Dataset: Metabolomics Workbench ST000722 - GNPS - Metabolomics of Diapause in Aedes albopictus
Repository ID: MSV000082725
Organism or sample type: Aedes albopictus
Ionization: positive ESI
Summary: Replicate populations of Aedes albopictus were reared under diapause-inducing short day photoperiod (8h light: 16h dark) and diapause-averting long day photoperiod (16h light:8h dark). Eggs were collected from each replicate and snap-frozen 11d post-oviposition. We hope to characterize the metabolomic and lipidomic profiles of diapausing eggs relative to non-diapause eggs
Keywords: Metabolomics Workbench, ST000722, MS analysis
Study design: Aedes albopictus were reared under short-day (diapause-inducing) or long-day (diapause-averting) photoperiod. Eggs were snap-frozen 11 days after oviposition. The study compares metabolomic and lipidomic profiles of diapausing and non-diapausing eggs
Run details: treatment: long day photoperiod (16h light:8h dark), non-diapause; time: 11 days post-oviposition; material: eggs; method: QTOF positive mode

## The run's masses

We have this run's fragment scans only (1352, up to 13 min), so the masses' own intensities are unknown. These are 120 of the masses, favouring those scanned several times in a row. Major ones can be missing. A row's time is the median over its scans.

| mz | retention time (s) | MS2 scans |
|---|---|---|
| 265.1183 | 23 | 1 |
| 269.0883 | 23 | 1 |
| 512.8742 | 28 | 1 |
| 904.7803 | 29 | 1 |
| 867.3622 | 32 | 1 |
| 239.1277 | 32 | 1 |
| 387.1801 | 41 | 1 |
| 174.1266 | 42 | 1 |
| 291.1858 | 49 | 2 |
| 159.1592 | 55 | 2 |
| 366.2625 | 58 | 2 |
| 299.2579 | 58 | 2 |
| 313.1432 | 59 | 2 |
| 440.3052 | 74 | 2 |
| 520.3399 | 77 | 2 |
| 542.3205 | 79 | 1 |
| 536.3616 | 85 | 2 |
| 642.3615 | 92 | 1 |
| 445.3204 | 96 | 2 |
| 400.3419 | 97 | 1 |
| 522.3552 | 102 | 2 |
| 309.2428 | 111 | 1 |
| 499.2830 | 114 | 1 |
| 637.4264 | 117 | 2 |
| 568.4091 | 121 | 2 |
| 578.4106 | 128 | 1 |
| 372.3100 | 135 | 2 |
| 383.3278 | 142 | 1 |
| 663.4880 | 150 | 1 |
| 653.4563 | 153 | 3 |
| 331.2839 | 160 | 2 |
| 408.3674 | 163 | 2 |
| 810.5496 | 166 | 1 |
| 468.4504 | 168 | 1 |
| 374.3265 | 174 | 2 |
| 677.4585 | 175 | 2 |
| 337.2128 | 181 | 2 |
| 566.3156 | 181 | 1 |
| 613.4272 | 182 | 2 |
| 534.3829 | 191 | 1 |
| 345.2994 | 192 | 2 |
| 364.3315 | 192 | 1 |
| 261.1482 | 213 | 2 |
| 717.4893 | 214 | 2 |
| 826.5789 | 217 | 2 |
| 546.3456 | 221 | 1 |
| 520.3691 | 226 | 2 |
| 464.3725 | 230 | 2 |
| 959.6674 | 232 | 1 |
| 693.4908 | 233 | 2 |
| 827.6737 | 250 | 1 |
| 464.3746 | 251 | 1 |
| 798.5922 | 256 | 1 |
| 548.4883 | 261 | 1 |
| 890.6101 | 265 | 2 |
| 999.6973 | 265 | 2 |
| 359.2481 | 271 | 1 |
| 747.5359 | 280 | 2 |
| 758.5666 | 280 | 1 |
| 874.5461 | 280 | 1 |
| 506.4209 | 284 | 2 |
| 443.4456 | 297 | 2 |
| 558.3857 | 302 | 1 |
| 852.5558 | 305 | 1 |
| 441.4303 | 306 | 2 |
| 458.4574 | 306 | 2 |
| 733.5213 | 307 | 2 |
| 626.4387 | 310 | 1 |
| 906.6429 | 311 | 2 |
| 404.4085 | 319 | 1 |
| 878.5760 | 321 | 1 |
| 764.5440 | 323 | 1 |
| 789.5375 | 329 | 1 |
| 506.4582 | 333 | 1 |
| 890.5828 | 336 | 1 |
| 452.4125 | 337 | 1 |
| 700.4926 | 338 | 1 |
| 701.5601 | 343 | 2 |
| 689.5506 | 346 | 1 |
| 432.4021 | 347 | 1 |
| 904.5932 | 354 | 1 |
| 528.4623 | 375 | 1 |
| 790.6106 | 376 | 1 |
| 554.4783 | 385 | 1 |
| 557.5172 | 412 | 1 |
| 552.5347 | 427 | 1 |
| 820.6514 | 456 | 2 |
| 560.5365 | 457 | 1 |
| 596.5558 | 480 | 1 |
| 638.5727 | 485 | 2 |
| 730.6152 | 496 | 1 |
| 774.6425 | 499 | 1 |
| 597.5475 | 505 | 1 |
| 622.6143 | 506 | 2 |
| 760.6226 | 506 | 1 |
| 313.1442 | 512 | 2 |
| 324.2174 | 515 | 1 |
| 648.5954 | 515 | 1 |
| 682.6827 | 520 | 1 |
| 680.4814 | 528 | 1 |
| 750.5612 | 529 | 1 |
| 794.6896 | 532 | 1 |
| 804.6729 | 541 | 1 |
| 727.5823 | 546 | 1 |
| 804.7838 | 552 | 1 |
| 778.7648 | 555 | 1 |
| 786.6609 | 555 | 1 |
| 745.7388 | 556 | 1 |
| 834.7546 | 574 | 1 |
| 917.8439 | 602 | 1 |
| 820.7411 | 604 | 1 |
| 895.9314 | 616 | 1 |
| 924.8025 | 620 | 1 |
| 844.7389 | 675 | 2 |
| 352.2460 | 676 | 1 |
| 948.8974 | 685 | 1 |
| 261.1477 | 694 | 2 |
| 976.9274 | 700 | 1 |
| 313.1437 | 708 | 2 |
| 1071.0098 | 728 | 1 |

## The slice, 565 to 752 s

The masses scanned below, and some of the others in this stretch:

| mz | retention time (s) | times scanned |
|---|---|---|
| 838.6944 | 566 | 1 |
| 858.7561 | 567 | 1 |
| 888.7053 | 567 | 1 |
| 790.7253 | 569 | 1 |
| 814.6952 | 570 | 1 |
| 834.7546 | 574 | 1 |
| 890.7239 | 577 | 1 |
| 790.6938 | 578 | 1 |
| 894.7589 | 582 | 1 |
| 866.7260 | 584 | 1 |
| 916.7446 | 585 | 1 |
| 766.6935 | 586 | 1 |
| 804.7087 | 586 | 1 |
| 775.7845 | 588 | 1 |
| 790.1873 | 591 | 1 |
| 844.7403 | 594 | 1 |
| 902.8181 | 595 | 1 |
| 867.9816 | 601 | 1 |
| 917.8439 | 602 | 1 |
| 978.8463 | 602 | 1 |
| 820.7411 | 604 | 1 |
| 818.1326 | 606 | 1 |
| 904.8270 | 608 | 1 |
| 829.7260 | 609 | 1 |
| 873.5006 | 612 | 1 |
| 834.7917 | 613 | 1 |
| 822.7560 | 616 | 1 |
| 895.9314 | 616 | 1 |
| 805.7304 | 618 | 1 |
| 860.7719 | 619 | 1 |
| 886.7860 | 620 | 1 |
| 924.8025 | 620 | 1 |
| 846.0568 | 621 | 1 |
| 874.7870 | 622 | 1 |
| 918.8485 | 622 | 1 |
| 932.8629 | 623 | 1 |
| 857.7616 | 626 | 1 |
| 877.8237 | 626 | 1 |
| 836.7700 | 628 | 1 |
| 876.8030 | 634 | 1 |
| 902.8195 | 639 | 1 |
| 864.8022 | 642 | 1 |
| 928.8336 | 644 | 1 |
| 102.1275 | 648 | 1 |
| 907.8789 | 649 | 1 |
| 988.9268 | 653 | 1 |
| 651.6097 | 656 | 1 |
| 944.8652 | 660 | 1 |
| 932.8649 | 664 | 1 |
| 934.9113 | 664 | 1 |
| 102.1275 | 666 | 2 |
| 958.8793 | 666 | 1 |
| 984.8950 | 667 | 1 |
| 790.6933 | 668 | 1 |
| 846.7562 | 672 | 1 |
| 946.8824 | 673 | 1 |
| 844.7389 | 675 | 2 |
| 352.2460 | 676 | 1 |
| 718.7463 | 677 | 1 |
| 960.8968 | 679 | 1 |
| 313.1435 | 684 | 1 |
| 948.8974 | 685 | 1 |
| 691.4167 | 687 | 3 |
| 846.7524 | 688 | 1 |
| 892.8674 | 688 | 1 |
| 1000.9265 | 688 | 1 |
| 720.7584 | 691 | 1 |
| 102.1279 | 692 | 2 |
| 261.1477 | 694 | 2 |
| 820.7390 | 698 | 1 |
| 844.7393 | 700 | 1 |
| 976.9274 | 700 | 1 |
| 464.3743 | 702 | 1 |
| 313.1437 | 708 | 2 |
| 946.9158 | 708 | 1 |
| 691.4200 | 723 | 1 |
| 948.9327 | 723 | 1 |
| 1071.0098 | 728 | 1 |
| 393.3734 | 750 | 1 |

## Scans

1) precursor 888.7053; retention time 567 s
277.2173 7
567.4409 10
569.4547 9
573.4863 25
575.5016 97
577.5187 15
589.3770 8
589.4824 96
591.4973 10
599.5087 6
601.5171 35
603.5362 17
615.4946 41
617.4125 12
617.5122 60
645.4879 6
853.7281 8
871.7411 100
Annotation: Composition C57H94NO6+; not identified further. Likely class: Glycerolipids.
Annotated peaks: 277.2173 = C18H29O2+; 567.4409 = C37H59O4+; 569.4547 = C37H61O4+; 573.4863 = C37H65O4+; 575.5016 = C37H67O4+; 577.5187 = C37H69O4+; 589.4824 = C37H65O5+; 591.4973 = C37H67O5+; 601.5171 = C39H69O4+; 615.4946 = C39H67O5+; 617.5122 = C39H69O5+; 645.4879 = C43H65O4+

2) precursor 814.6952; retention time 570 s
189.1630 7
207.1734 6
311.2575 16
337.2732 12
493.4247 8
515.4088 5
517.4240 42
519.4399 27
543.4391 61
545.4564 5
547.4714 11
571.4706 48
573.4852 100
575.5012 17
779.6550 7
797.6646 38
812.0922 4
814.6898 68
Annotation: Level 3: TG 48:5 | C51H88O6 | [M+NH4]+.
Annotated peaks: 189.1630 = C14H21+; 207.1734 = C14H23O+; 311.2575 = C19H35O3+; 337.2732 = C21H37O3+; 493.4247 = C31H57O4+; 515.4088 = C33H55O4+; 517.4240 = C33H57O4+; 519.4399 = C33H59O4+; 543.4391 = C35H59O4+; 545.4564 = C35H61O4+; 547.4714 = C35H63O4+; 571.4706 = C37H63O4+; 573.4852 = C37H65O4+; 575.5012 = C37H67O4+; 779.6550 = C51H87O5+ loss of H2O + NH3; 797.6646 = C51H89O6+ loss of NH3; 814.6898 = precursor

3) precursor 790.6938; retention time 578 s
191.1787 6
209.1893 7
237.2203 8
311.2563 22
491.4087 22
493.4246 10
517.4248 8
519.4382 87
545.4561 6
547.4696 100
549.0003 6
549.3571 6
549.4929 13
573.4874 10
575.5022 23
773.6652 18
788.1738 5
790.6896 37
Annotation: Lipid: TG 46:3 (C49H88O6, [M+NH4]+).
Annotated peaks: 191.1787 = C14H23+; 209.1893 = C14H25O+; 237.2203 = C16H29O+; 311.2563 = C19H35O3+; 491.4087 = C31H55O4+; 493.4246 = C31H57O4+; 517.4248 = C33H57O4+; 519.4382 = C33H59O4+; 545.4561 = C35H61O4+; 547.4696 = C35H63O4+; 573.4874 = C37H65O4+; 575.5022 = C37H67O4+; 773.6652 = C49H89O6+ loss of NH3; 790.6896 = precursor

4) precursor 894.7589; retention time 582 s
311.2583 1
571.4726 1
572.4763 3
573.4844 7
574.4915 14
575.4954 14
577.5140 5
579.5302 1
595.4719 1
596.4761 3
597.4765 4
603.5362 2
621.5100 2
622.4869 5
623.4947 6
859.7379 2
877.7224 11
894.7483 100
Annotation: Best ion formula, uncertain: C57H100NO6+. Likely class: Glycerolipids.
Annotated peaks: 311.2583 = C19H35O3+; 571.4726 = C37H63O4+; 572.4763 = C37H64O4+•; 573.4844 = C37H65O4+; 574.4915 = C37H66O4+•; 577.5140 = C37H69O4+; 579.5302 = C37H71O4+; 595.4719 = C39H63O4+; 596.4761 = C39H64O4+•; 597.4765 = C38H63NO4+•; 621.5100 = C38H69O6+; 859.7379 = C57H97NO4+•; 877.7224 = C57H97O6+ loss of NH3; 894.7483 = precursor

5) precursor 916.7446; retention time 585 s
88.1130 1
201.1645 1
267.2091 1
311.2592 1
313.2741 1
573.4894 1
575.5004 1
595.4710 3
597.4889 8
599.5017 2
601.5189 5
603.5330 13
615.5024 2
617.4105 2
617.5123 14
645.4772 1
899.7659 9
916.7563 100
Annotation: Best ion formula, uncertain: C59H98NO6+.
Annotated peaks: 201.1645 = C15H21+; 267.2091 = C20H27+; 311.2592 = C19H35O3+; 313.2741 = C19H37O3+; 575.5004 = C37H67O4+; 595.4710 = C39H63O4+; 597.4889 = C39H65O4+; 599.5017 = C39H67O4+; 601.5189 = C39H69O4+; 603.5330 = C39H71O4+; 615.5024 = C42H65NO2+•; 617.4105 = C39H55NO5+•; 617.5123 = C39H69O5+

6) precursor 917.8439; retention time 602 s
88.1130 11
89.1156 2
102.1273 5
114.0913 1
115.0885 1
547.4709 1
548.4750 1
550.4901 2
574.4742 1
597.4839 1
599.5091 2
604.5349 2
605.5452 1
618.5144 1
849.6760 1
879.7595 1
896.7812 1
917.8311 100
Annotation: Best ion formula, uncertain: C58H110NO6+. The selected precursor is its M+1 isotope peak.

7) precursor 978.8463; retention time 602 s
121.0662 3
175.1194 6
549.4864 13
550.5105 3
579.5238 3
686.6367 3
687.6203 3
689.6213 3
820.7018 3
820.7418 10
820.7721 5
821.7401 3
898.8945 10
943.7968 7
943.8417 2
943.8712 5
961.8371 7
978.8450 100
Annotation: Best ion formula, uncertain: C63H112NO6+.
Annotated peaks: 549.4864 = C35H65O4+; 550.5105 = C39H66O+•; 689.6213 = C48H81O2+; 820.7418 = C51H98NO6+; 820.7721 = C52H102NO5+; 821.7401 = C55H97O4+; 961.8371 = C63H111NO5+•; 978.8450 = precursor

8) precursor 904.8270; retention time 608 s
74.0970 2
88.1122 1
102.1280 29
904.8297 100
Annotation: Best ion formula, uncertain: C57H110NO6+.

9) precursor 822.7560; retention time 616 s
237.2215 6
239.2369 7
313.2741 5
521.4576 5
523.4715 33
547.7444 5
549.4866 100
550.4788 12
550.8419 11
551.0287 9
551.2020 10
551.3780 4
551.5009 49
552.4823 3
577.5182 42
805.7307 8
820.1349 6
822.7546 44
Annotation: Level 3: TG 48:1 | C51H96O6 | [M+NH4]+.
Annotated peaks: 237.2215 = C16H29O+; 239.2369 = C16H31O+; 313.2741 = C19H37O3+; 521.4576 = C33H61O4+; 523.4715 = C33H63O4+; 549.4866 = C35H65O4+; 550.4788 = C34H64NO4+; 551.5009 = C35H67O4+; 577.5182 = C37H69O4+; 805.7307 = C51H97O6+ loss of NH3; 822.7546 = precursor

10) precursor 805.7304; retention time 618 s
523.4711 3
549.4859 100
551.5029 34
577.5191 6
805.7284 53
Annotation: Appears at about the same time as scan 9, and together they fit one molecule, C51H96O6, as [M+NH4]+ there and [M+H]+ here. The ion is then C51H97O6+.
Annotated peaks: 549.4859 = C35H65O4+; 551.5029 = C35H67O4+; 577.5191 = C37H69O4+; 805.7284 = precursor

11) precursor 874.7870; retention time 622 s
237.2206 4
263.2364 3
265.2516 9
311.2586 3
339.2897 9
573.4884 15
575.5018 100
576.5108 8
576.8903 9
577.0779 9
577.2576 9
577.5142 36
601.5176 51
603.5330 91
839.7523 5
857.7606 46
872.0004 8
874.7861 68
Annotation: triacylglycerol; TG 52:3; C55H100O6; [M+NH4]+.
Annotated peaks: 237.2206 = C16H29O+; 265.2516 = C18H33O+; 339.2897 = C21H39O3+; 573.4884 = C37H65O4+; 575.5018 = C37H67O4+; 577.5142 = C37H69O4+; 601.5176 = C39H69O4+; 603.5330 = C39H71O4+; 839.7523 = C55H99O5+ loss of H2O + NH3; 857.7606 = C55H101O6+ loss of NH3; 874.7861 = precursor

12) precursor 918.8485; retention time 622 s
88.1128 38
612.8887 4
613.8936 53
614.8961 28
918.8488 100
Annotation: Best ion formula, uncertain: C58H112NO6+.

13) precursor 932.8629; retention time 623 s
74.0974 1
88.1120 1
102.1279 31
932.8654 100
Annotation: Best ion formula, uncertain: C59H114NO6+. This scan alone may not settle the call.

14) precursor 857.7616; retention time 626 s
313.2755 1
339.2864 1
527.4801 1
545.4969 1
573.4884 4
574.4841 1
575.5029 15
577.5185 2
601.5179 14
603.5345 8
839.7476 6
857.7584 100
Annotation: Appears at about the same time as scan 11, and together they fit one molecule, C55H100O6, as [M+NH4]+ there and [M+H]+ here. That would make the ion C55H101O6+.
Annotated peaks: 527.4801 = C36H63O2+; 573.4884 = C37H65O4+; 575.5029 = C37H67O4+; 577.5185 = C37H69O4+; 601.5179 = C39H69O4+; 603.5345 = C39H71O4+; 839.7476 = C55H99O5+ loss of H2O; 857.7584 = precursor

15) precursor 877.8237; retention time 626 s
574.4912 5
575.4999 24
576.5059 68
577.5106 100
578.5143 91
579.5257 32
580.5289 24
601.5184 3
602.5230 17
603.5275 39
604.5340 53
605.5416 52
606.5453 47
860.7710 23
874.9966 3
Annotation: Best ion formula, uncertain: C56H109O6+. This ion alone may not settle the call. Much of the strong signal is not assigned to this ion.

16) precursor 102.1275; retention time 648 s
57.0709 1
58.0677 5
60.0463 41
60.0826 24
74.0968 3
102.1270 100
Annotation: Best ion formula, uncertain: C6H16N+. May be an in-source fragment.

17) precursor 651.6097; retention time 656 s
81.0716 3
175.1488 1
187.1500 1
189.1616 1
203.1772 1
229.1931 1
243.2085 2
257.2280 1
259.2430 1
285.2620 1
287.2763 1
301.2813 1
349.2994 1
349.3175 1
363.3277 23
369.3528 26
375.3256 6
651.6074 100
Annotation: A weak lead: CE 18:1, C45H78O2, [M+H]+.
Annotated peaks: 229.1931 = C17H25+; 243.2085 = C18H27+; 259.2430 = C19H31+; 363.3277 = C24H43O2+; 369.3528 = C27H45+; 375.3256 = C25H43O2+; 651.6074 = precursor

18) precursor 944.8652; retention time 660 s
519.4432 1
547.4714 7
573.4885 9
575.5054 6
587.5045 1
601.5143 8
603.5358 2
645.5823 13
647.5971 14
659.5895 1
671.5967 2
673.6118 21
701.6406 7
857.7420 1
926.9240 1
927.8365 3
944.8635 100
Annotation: Lipid: TG 57:3 (C60H110O6, [M+NH4]+). Only the total of carbons and double bonds is known.
Annotated peaks: 547.4714 = C35H63O4+; 573.4885 = C37H65O4+; 575.5054 = C37H67O4+; 587.5045 = C38H67O4+; 601.5143 = C39H69O4+; 603.5358 = C39H71O4+; 645.5823 = C42H77O4+; 647.5971 = C42H79O4+; 671.5967 = C44H79O4+; 673.6118 = C44H81O4+; 701.6406 = C46H85O4+; 927.8365 = C60H111O6+ loss of NH3; 944.8635 = precursor

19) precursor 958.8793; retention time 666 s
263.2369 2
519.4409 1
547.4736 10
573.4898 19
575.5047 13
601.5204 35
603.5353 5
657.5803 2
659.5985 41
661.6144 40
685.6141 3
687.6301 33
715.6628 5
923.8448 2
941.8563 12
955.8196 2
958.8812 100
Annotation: [M+NH4]+ of TG 58:3, C61H112O6 (rule-based lipid annotation).
Annotated peaks: 263.2369 = C18H31O+; 547.4736 = C35H63O4+; 573.4898 = C37H65O4+; 575.5047 = C37H67O4+; 601.5204 = C39H69O4+; 603.5353 = C39H71O4+; 659.5985 = C43H79O4+; 661.6144 = C43H81O4+; 685.6141 = C45H81O4+; 687.6301 = C45H83O4+; 715.6628 = C47H87O4+; 923.8448 = C61H111O5+ loss of H2O + NH3; 941.8563 = C61H113O6+ loss of NH3; 958.8812 = precursor

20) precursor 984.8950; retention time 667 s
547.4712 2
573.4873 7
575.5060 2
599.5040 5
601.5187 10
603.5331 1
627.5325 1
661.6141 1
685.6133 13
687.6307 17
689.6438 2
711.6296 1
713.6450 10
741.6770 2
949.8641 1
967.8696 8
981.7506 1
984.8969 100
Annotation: triacylglycerol; TG 60:4; C63H114O6; [M+NH4]+.
Annotated peaks: 547.4712 = C35H63O4+; 573.4873 = C37H65O4+; 575.5060 = C37H67O4+; 599.5040 = C39H67O4+; 601.5187 = C39H69O4+; 627.5325 = C41H71O4+; 661.6141 = C43H81O4+; 685.6133 = C45H81O4+; 687.6307 = C45H83O4+; 689.6438 = C45H85O4+; 711.6296 = C47H83O4+; 713.6450 = C47H85O4+; 741.6770 = C49H89O4+; 967.8696 = C63H115O6+ loss of NH3; 984.8969 = precursor

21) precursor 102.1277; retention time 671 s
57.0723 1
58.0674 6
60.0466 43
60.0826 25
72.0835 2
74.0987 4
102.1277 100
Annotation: Best ion formula, uncertain: C6H16N+.

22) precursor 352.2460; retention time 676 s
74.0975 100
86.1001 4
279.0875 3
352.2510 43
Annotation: Best ion formula, uncertain: C20H34NO4+. This scan alone may not settle the call.
Annotated peaks: 74.0975 = C4H12N+; 352.2510 = precursor

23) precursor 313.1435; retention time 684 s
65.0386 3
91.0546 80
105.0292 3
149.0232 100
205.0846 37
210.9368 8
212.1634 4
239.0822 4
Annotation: [M+H]+ of C19H20O4; probably Benzyl butyl phthalate, CCCCOC(=O)c1ccccc1C(=O)OCc1ccccc1 or a near isomer. Likely class: Benzene and substituted derivatives.
Chance of each structure for C19H20O4 [M+H]+: Benzyl butyl phthalate, CCCCOC(=O)c1ccccc1C(=O)OCc1ccccc1, p=0.45; other, p=0.55
Annotated peaks: 91.0546 = C7H7+; 149.0232 = C8H5O3+; 205.0846 = C12H13O3+

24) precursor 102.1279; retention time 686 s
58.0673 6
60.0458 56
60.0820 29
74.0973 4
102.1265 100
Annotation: Best ion formula, uncertain: C6H16N+. May be an in-source fragment.

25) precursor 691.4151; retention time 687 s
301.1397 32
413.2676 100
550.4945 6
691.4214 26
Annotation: Best ion formula, uncertain: C40H60NaO8+. This scan alone may not settle the call.
Annotated peaks: 301.1397 = C16H22NaO4+; 691.4214 = precursor

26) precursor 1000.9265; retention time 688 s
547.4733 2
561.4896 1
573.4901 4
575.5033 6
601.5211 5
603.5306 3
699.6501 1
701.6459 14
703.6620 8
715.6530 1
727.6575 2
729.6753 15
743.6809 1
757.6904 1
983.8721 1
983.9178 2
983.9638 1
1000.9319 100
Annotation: triacylglycerol; TG 61:3; C64H118O6; [M+NH4]+.
Annotated peaks: 573.4901 = C37H65O4+; 575.5033 = C37H67O4+; 601.5211 = C39H69O4+; 603.5306 = C39H71O4+; 701.6459 = C46H85O4+; 703.6620 = C46H87O4+; 727.6575 = C48H87O4+; 729.6753 = C48H89O4+; 983.9178 = C64H121NO5+•; 1000.9319 = precursor

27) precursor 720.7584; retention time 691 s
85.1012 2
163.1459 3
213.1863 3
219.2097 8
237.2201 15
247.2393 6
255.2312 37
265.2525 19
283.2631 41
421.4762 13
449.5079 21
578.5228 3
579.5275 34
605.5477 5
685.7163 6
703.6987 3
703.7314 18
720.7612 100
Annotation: Losses from the precursor: NH3 to 703.7314, H2O + NH3 to 685.7163. By mass alone: 85.1012 C6H13+.

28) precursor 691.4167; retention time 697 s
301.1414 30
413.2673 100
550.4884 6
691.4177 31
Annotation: Best ion formula, uncertain: C40H60NaO8+. This scan alone may not settle the call.

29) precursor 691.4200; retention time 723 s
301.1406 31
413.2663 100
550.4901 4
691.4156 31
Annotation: Best ion formula, uncertain: C40H60NaO8+. This scan alone may not settle the call.

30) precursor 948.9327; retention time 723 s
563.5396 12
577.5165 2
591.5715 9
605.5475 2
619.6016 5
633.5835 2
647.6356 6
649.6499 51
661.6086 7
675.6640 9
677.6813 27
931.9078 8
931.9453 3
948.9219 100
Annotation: Best ion formula, uncertain: C61H122NO5+.
Annotated peaks: 563.5396 = C37H71O3+; 591.5715 = C39H75O3+; 619.6016 = C41H79O3+; 647.6356 = C43H83O3+; 649.6499 = C43H85O3+; 675.6640 = C45H87O3+; 677.6813 = C45H89O3+; 931.9078 = C61H119O5+ loss of NH3; 948.9219 = precursor

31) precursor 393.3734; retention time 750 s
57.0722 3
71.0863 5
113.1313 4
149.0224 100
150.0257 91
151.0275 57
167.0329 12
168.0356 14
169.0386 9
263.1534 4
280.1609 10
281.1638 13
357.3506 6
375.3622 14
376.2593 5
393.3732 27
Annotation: Losses from the precursor: H2O to 375.3622. By mass alone: 71.0863 C5H11+.

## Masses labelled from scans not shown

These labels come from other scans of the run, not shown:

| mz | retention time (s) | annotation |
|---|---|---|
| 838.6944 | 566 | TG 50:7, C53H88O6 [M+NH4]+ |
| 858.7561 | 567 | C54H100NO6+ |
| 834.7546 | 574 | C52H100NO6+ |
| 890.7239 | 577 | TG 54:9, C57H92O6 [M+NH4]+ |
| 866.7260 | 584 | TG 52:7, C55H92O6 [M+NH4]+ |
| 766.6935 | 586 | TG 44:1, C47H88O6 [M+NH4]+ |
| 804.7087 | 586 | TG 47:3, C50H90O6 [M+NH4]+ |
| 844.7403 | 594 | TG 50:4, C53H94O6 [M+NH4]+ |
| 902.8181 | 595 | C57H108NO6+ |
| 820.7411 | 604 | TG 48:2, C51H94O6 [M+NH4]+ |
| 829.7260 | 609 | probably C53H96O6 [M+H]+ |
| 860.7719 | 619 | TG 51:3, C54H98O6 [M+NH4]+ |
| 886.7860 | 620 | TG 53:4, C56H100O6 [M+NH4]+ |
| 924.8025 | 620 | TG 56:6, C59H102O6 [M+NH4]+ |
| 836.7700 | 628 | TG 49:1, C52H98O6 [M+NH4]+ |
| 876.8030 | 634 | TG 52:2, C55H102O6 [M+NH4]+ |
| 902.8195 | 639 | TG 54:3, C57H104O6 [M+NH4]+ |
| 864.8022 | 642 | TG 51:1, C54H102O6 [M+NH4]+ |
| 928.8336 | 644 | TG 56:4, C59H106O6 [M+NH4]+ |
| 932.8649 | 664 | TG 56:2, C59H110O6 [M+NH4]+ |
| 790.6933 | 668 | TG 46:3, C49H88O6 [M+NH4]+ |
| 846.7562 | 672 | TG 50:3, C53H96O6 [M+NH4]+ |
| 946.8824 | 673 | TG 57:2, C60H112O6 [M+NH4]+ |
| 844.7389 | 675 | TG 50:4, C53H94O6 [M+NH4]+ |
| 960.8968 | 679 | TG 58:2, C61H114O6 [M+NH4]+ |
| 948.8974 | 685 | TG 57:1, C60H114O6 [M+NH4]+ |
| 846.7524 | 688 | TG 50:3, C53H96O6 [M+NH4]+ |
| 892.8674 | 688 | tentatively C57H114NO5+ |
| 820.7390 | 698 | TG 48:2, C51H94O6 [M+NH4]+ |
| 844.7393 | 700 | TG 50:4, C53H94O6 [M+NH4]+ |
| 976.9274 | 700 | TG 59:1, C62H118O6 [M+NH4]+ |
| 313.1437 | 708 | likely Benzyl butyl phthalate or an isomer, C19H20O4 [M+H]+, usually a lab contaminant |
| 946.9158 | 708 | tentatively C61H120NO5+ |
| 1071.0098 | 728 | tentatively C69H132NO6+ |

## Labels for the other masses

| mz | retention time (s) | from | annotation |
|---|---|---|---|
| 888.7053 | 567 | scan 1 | C57H94NO6+ |
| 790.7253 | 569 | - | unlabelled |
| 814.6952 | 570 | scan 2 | TG 48:5, C51H88O6 [M+NH4]+ |
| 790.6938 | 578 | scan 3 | TG 46:3, C49H88O6 [M+NH4]+ |
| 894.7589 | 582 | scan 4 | tentatively C57H100NO6+ |
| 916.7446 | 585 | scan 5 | tentatively C59H98NO6+ |
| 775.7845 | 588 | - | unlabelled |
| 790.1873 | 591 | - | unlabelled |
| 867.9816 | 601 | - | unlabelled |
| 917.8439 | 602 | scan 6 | perhaps an isotope peak of C58H110NO6+ |
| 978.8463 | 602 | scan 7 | tentatively C63H112NO6+ |
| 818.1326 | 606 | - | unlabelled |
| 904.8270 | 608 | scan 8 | tentatively C57H110NO6+ |
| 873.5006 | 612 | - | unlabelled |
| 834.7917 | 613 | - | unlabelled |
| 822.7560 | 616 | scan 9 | TG 48:1, C51H96O6 [M+NH4]+ |
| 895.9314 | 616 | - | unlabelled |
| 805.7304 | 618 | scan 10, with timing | probably [M+H]+ of the molecule that gives 822.7560 (TG 48:1) |
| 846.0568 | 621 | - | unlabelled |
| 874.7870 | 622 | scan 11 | TG 52:3, C55H100O6 [M+NH4]+ |
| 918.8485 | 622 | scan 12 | tentatively C58H112NO6+ |
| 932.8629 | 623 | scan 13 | tentatively C59H114NO6+ |
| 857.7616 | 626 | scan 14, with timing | probably [M+H]+ of the molecule that gives 874.7870 (TG 52:3) |
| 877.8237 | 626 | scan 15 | tentatively C56H109O6+ (the spectrum may be mixed) |
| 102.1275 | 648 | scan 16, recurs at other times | tentatively C6H16N+ (perhaps background, or a peak's tail) |
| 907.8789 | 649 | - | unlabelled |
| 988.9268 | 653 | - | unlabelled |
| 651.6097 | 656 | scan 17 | tentatively CE 18:1, C45H78O2 [M+H]+ |
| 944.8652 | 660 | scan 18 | TG 57:3, C60H110O6 [M+NH4]+ |
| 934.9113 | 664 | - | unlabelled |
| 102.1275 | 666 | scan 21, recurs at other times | tentatively C6H16N+ (perhaps background, or a peak's tail) |
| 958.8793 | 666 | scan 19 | TG 58:3, C61H112O6 [M+NH4]+ |
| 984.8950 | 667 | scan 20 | TG 60:4, C63H114O6 [M+NH4]+ |
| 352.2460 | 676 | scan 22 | tentatively C20H34NO4+ |
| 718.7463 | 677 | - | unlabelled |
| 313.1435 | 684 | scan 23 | likely Benzyl butyl phthalate or an isomer, C19H20O4 [M+H]+, usually a lab contaminant |
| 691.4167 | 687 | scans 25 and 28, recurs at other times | tentatively C40H60NaO8+ (perhaps background, or a peak's tail) |
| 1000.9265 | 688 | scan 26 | TG 61:3, C64H118O6 [M+NH4]+ |
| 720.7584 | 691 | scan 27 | unlabelled |
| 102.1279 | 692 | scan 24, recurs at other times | tentatively C6H16N+ (perhaps background, or a peak's tail) |
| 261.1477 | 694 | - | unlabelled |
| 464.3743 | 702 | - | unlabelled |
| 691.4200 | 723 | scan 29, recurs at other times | tentatively C40H60NaO8+ (perhaps background, or a peak's tail) |
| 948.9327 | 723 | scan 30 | tentatively C61H122NO5+ |
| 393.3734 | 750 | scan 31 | unlabelled |

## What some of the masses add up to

- At 616 s, 2 masses probably come from one molecule, TG 48:1 (C51H96O6): 822.7560 [M+NH4]+ and 805.7304 [M+H]+.
- At 622 s, 2 masses probably come from one molecule, TG 52:3 (C55H100O6): 874.7870 [M+NH4]+ and 857.7616 [M+H]+.